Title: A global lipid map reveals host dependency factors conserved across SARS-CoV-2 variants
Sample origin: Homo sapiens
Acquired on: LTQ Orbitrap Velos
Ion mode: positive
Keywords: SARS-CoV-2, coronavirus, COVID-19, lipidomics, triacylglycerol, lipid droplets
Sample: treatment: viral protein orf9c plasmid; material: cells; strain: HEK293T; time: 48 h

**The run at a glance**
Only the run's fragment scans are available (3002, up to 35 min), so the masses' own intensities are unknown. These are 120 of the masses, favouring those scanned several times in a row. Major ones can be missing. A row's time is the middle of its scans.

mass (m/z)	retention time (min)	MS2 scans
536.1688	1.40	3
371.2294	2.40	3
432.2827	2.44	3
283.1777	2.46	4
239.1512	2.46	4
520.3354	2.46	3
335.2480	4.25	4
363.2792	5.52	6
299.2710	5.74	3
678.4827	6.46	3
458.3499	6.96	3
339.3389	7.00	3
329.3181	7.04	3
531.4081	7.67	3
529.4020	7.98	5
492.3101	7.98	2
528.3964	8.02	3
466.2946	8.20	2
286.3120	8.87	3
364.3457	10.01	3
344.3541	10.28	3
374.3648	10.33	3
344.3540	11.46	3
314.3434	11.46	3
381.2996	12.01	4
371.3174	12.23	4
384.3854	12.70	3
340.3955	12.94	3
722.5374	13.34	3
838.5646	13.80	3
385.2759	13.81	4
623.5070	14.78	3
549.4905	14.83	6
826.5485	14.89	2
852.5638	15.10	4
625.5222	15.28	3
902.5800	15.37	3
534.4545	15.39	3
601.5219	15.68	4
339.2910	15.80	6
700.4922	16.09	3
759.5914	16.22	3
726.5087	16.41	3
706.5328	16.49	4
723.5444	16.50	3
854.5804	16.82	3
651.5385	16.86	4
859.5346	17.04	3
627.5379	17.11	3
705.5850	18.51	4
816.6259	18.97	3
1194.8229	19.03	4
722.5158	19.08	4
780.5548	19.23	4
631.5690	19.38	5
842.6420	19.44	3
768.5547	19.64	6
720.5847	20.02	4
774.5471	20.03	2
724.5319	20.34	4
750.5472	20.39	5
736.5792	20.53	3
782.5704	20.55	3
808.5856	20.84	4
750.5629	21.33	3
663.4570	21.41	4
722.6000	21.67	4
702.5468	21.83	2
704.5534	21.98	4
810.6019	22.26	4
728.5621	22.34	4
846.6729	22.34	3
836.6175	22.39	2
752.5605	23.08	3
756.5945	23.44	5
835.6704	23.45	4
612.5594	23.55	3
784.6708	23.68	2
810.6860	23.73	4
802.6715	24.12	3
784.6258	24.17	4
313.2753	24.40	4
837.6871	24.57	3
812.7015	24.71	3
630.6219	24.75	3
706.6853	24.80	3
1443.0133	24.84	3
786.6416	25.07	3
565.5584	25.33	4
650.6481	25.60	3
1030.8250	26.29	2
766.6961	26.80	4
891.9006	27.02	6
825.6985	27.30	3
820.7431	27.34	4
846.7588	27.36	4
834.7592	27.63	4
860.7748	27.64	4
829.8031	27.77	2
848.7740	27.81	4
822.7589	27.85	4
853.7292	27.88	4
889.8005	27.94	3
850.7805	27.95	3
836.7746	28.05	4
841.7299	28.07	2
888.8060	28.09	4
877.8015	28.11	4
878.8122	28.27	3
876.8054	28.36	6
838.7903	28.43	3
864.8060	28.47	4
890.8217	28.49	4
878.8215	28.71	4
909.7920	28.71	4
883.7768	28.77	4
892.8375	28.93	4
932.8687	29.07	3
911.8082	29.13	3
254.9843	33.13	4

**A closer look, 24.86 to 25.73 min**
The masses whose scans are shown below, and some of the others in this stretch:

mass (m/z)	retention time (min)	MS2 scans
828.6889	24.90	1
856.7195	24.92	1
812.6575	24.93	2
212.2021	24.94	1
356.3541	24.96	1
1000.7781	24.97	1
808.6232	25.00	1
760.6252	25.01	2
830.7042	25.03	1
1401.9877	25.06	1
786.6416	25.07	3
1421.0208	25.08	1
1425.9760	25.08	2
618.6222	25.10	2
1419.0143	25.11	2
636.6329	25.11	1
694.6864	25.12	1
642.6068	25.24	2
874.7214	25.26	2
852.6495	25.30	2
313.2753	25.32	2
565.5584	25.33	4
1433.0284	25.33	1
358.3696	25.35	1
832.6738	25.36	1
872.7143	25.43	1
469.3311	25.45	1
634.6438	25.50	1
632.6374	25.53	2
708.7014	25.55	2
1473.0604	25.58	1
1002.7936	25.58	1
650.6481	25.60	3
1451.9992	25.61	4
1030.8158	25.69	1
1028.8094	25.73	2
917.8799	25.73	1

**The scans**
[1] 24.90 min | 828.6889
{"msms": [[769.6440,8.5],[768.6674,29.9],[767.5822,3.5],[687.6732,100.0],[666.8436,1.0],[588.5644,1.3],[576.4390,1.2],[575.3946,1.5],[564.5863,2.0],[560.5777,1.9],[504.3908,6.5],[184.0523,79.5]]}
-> Best ion formula, uncertain: C48H95NO7P+. This scan alone may not settle the call.
Peaks:
- m/z 768.6674 C46H91NO5P+ loss of C2H4O2

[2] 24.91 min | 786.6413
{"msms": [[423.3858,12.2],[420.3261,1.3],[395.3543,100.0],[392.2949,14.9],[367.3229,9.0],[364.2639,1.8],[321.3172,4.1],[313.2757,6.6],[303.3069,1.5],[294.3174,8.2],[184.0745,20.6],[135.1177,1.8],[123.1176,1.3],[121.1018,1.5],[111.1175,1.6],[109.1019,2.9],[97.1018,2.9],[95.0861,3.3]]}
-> Tentatively the lipid PE O-40:2 (C45H88NO7P, [M+H]+).
Peaks:
- m/z 184.0745 C5H15NO4P+
- m/z 294.3174 C20H40N+
- m/z 313.2757 C19H37O3+
- m/z 321.3172 C22H41O+
- m/z 367.3229 C23H43O3+
- m/z 392.2949 C20H43NO4P+
- m/z 395.3543 C25H47O3+
- m/z 423.3858 C27H51O3+

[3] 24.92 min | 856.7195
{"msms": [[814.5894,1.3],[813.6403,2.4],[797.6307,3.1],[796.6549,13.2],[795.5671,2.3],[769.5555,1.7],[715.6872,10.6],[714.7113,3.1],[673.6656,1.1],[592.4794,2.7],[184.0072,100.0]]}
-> Best ion formula, uncertain: C50H99NO7P+. This scan alone may not settle the call.

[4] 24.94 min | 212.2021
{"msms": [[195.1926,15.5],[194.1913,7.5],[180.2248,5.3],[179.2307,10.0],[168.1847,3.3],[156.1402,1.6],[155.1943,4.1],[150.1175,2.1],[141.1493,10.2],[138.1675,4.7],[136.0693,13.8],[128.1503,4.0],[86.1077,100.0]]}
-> Best ion formula, uncertain: C13H26NO+.

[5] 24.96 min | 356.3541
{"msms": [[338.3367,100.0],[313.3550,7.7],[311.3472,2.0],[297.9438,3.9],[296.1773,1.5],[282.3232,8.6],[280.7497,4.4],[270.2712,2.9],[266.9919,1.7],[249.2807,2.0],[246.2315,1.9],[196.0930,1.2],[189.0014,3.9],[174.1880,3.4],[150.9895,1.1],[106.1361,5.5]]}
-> Best ion formula, uncertain: C22H46NO2+. Much of the strong signal is not assigned to this ion.

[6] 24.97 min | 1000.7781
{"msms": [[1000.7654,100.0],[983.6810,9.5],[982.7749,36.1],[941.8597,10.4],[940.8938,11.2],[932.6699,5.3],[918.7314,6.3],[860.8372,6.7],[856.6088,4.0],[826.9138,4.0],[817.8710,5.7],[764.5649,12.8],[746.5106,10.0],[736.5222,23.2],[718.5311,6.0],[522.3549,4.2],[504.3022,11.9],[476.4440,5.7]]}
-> Best ion formula, uncertain: C60H107NO8P+.

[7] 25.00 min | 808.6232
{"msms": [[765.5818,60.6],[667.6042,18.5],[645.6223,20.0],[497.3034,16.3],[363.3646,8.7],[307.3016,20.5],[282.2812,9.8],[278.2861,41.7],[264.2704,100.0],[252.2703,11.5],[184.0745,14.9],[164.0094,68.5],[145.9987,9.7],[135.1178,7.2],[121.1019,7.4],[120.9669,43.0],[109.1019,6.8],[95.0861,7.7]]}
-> Elutes with scan 2, and together they fit one molecule, C45H88NO7P, as [M+H]+ there and [M+Na]+ here. Going by this scan only: Best ion formula, uncertain: C47H87NO7P+. This scan alone may not settle the call.
Peaks:
- m/z 95.0861 C7H11+
- m/z 109.1019 C8H13+
- m/z 121.1019 C9H13+
- m/z 135.1178 C10H15+
- m/z 184.0745 C5H15NO4P+
- m/z 252.2703 C17H34N+
- m/z 264.2704 C18H34N+
- m/z 278.2861 C19H36N+
- m/z 282.2812 C18H36NO+
- m/z 307.3016 C21H39O+
- m/z 363.3646 C25H47O+
- m/z 645.6223 C43H81O3+
- m/z 765.5818 C45H82O7P+ loss of C2H5N

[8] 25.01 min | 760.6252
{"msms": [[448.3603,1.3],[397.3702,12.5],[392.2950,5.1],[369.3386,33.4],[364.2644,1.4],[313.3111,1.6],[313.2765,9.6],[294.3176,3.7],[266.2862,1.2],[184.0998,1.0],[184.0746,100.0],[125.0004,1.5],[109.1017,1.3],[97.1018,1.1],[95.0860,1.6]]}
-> Level 3: PC O-35:1 | C43H86NO7P | [M+H]+.
Peaks:
- m/z 184.0746 C5H15NO4P+
- m/z 313.2765 C19H37O3+
- m/z 369.3386 C23H45O3+
- m/z 392.2950 C20H43NO4P+
- m/z 397.3702 C25H49O3+

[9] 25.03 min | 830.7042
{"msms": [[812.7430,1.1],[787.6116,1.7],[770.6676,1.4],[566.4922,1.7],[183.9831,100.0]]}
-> Best ion formula, uncertain: C48H97NO7P+. This scan alone may not settle the call. Much of the strong signal is not assigned to this ion.

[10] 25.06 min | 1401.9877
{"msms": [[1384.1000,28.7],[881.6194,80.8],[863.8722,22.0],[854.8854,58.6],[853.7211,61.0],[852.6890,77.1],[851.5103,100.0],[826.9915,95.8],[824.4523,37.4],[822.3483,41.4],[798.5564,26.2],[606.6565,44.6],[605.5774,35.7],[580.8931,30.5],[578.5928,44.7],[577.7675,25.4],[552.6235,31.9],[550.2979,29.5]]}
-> Best ion formula, uncertain: C77H143O17P2+. This ion alone may not settle the call. Much of the strong signal is not assigned to this ion.

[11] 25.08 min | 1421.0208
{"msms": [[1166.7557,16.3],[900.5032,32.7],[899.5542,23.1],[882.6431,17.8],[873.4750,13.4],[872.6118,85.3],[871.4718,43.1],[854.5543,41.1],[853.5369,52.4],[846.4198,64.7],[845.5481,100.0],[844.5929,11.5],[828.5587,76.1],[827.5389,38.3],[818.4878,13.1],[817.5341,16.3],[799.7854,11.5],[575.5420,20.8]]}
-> Best ion formula, uncertain: C77H146NO17P2+. The selected precursor is its M+2 isotope peak.

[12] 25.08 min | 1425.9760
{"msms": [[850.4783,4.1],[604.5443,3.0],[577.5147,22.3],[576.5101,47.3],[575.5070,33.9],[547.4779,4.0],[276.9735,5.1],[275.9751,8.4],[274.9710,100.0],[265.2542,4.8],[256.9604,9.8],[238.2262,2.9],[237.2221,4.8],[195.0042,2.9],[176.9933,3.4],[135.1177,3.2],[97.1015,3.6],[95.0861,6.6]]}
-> Best ion formula, uncertain: C77H142NaO17P2+. The selected precursor is its M+2 isotope peak.

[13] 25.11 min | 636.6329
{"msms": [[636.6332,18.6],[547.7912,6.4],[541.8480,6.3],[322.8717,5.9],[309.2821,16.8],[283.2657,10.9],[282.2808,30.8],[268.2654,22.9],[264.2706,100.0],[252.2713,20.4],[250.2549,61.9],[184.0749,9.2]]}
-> [M+H]+ of Cer 41:1;O2, C41H81NO3 (rule-based lipid annotation). Only the total of carbons and double bonds is known.
Peaks:
- m/z 250.2549 C17H32N+
- m/z 264.2706 C18H34N+
- m/z 268.2654 C17H34NO+
- m/z 282.2808 C18H36NO+
- m/z 283.2657 C18H35O2+
- m/z 636.6332 C41H82NO3+ precursor

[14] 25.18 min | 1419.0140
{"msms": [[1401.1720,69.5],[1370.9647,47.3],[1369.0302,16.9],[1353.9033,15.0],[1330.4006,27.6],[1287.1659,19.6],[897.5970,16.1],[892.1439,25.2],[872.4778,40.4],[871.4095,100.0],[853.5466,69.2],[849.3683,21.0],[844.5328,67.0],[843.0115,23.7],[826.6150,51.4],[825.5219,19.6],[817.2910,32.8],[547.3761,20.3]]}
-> Best ion formula, uncertain: C77H146NO17P2+. Much of the strong signal is not assigned to this ion.

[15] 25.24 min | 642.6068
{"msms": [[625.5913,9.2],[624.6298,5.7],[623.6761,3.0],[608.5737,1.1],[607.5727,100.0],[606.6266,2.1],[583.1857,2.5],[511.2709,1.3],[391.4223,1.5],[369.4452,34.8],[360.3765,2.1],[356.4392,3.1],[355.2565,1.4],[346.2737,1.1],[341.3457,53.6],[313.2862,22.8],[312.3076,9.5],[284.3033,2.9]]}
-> The ion is C39H80NO5+.

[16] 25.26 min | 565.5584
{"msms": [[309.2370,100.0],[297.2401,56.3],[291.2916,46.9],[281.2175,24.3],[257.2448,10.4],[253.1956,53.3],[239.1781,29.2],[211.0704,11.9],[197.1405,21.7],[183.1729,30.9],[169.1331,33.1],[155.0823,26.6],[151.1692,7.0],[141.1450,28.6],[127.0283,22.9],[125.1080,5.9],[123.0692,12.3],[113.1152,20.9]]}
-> Low-mass fragments fit 155.0823 C7H11N2O2+, 125.1080 C7H13N2+.

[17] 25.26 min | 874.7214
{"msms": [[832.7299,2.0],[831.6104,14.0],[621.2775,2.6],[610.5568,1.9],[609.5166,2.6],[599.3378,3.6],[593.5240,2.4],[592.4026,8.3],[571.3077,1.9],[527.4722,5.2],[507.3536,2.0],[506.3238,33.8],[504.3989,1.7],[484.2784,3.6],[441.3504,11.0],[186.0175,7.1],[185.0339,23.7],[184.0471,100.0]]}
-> Best ion formula, uncertain: C50H99NO8P+. The selected precursor is its M+2 isotope peak.

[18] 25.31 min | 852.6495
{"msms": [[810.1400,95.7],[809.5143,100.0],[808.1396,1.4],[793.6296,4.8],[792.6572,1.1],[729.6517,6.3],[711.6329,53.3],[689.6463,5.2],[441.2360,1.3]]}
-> The ion is C47H92NNaO8P+. This scan alone may not settle the call. Much of the strong signal is not assigned to this ion.

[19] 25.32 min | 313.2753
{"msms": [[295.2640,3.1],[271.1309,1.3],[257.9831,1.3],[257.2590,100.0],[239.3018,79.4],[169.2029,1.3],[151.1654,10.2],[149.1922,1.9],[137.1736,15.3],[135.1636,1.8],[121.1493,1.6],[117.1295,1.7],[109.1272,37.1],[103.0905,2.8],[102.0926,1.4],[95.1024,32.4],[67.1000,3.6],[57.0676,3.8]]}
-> The ion is C19H37O3+. This scan alone may not settle the call. Much of the strong signal is not assigned to this ion.

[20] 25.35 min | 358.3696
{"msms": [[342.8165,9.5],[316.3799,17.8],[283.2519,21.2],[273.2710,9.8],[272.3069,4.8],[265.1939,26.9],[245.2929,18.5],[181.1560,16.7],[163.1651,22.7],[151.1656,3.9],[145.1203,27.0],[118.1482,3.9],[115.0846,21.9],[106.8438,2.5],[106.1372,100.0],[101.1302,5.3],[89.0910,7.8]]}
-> Best ion formula, uncertain: C22H48NO2+. Much of the strong signal is not assigned to this ion.

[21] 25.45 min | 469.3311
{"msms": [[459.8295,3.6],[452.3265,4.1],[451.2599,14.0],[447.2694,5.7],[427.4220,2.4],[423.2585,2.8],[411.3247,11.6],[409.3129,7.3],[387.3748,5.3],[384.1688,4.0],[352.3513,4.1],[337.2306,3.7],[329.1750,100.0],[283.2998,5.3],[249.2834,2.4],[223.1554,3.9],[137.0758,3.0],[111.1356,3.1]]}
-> Likely formula C28H46O4 ([M+Na]+, ion C28H46NaO4+). Likely class: Benzene and substituted derivatives.
Chance of each structure for C28H46O4 [M+Na]+:
- bis(2-propylheptyl) benzene-1,2-dicarboxylate, CCCCCC(CCC)COC(=O)c1ccccc1C(=O)OCC(CCC)CCCCC (4%)
- bis(5-methyl-2-propan-2-ylhexyl) benzene-1,2-dicarboxylate, CC(C)CCC(COC(=O)c1ccccc1C(=O)OCC(CCC(C)C)C(C)C)C(C)C (4%)
- Didecyl phthalate, CCCCCCCCCCOC(=O)c1ccccc1C(=O)OCCCCCCCCCC (3%)
- other (89%)
Peaks:
- m/z 329.1750 C18H26NaO4+
- m/z 409.3129 C28H41O2+
- m/z 411.3247 C26H44NaO2+ loss of C2H2O2

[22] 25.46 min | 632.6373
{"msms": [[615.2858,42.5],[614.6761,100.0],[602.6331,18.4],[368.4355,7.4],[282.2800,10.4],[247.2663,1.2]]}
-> The ion is C42H82NO2+. This scan alone may not settle the call. Much of the strong signal is not assigned to this ion.

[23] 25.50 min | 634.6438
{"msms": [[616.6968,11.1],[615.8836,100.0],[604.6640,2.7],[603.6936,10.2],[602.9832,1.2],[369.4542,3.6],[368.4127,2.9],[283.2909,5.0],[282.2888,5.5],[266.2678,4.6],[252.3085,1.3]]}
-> Reads as inorganic or metal-containing ion. This scan alone may not settle the call.

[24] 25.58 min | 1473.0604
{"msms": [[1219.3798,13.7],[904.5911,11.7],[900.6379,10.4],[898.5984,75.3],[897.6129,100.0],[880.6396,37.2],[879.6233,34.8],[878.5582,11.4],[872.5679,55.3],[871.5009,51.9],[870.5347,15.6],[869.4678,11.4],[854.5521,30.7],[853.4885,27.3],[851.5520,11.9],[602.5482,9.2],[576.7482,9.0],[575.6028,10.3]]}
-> Best ion formula, uncertain: C81H152NO17P2+. Much of the strong signal is not assigned to this ion.

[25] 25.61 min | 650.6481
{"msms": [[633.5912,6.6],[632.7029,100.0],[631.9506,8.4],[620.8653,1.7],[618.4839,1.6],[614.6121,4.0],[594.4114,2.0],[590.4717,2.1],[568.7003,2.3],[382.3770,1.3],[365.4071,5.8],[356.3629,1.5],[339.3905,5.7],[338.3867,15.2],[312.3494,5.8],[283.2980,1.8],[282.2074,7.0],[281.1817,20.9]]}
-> Best ion formula, uncertain: C42H84NO3+. Much of the strong signal is not assigned to this ion.

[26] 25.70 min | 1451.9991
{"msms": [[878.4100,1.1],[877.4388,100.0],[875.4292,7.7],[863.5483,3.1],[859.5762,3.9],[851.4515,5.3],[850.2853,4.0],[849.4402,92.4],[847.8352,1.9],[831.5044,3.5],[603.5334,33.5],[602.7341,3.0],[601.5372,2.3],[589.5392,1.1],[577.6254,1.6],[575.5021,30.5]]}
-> Best ion formula, uncertain: C79H146NaO17P2+. This scan alone may not settle the call. Much of the strong signal is not assigned to this ion.

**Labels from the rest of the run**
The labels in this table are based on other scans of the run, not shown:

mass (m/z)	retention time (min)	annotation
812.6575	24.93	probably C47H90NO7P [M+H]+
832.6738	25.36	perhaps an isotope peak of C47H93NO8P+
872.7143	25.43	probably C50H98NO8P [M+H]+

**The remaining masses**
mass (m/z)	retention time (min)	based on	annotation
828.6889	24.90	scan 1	tentatively C48H95NO7P+
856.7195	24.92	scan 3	tentatively C50H99NO7P+
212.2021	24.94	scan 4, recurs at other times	tentatively C13H26NO+ (perhaps background, or a peak's tail)
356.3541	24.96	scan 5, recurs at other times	tentatively C22H46NO2+ (the spectrum may be mixed) (perhaps background, or a peak's tail)
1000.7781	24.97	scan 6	tentatively C60H107NO8P+
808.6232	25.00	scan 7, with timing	tentatively C47H87NO7P+, though it may just be [M+Na]+ of the molecule that gives 786.6416 (tentatively PE O-40:2)
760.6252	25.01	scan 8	PC O-35:1, C43H86NO7P [M+H]+
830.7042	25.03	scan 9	tentatively C48H97NO7P+ (the spectrum may be mixed)
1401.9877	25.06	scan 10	tentatively C77H143O17P2+ (the spectrum may be mixed)
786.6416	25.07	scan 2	tentatively PE O-40:2, C45H88NO7P [M+H]+
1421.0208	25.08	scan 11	perhaps an isotope peak of C77H146NO17P2+
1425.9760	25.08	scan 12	perhaps an isotope peak of C77H142NaO17P2+
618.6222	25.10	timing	probably [M+H-H2O]+ of the molecule that gives 636.6329 (Cer 41:1;O2)
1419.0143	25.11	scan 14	tentatively C77H146NO17P2+ (the spectrum may be mixed)
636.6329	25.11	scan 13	Cer 41:1;O2, C41H81NO3 [M+H]+
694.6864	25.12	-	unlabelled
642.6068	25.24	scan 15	probably C39H80NO5+
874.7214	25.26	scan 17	perhaps an isotope peak of C50H99NO8P+
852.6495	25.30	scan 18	probably C47H92NNaO8P+ (the spectrum may be mixed)
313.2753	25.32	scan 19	probably C19H37O3+ (the spectrum may be mixed)
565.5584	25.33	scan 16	unlabelled
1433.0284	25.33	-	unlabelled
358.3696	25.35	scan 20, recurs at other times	tentatively C22H48NO2+ (the spectrum may be mixed) (perhaps background, or a peak's tail)
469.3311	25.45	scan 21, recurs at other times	probably C28H46O4 [M+Na]+ (perhaps background, or a peak's tail)
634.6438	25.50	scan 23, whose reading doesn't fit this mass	unlabelled
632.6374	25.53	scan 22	probably C42H82NO2+ (the spectrum may be mixed)
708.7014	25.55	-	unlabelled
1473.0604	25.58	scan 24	tentatively C81H152NO17P2+ (the spectrum may be mixed)
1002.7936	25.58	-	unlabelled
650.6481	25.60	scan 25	tentatively C42H84NO3+ (the spectrum may be mixed)
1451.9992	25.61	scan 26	tentatively C79H146NaO17P2+ (the spectrum may be mixed)
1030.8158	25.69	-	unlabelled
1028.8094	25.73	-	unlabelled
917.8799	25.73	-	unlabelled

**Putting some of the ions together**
- At 25.11 min, 2 masses probably come from one molecule, Cer 41:1;O2 (C41H81NO3): 636.6329 [M+H]+ and 618.6222 [M+H-H2O]+.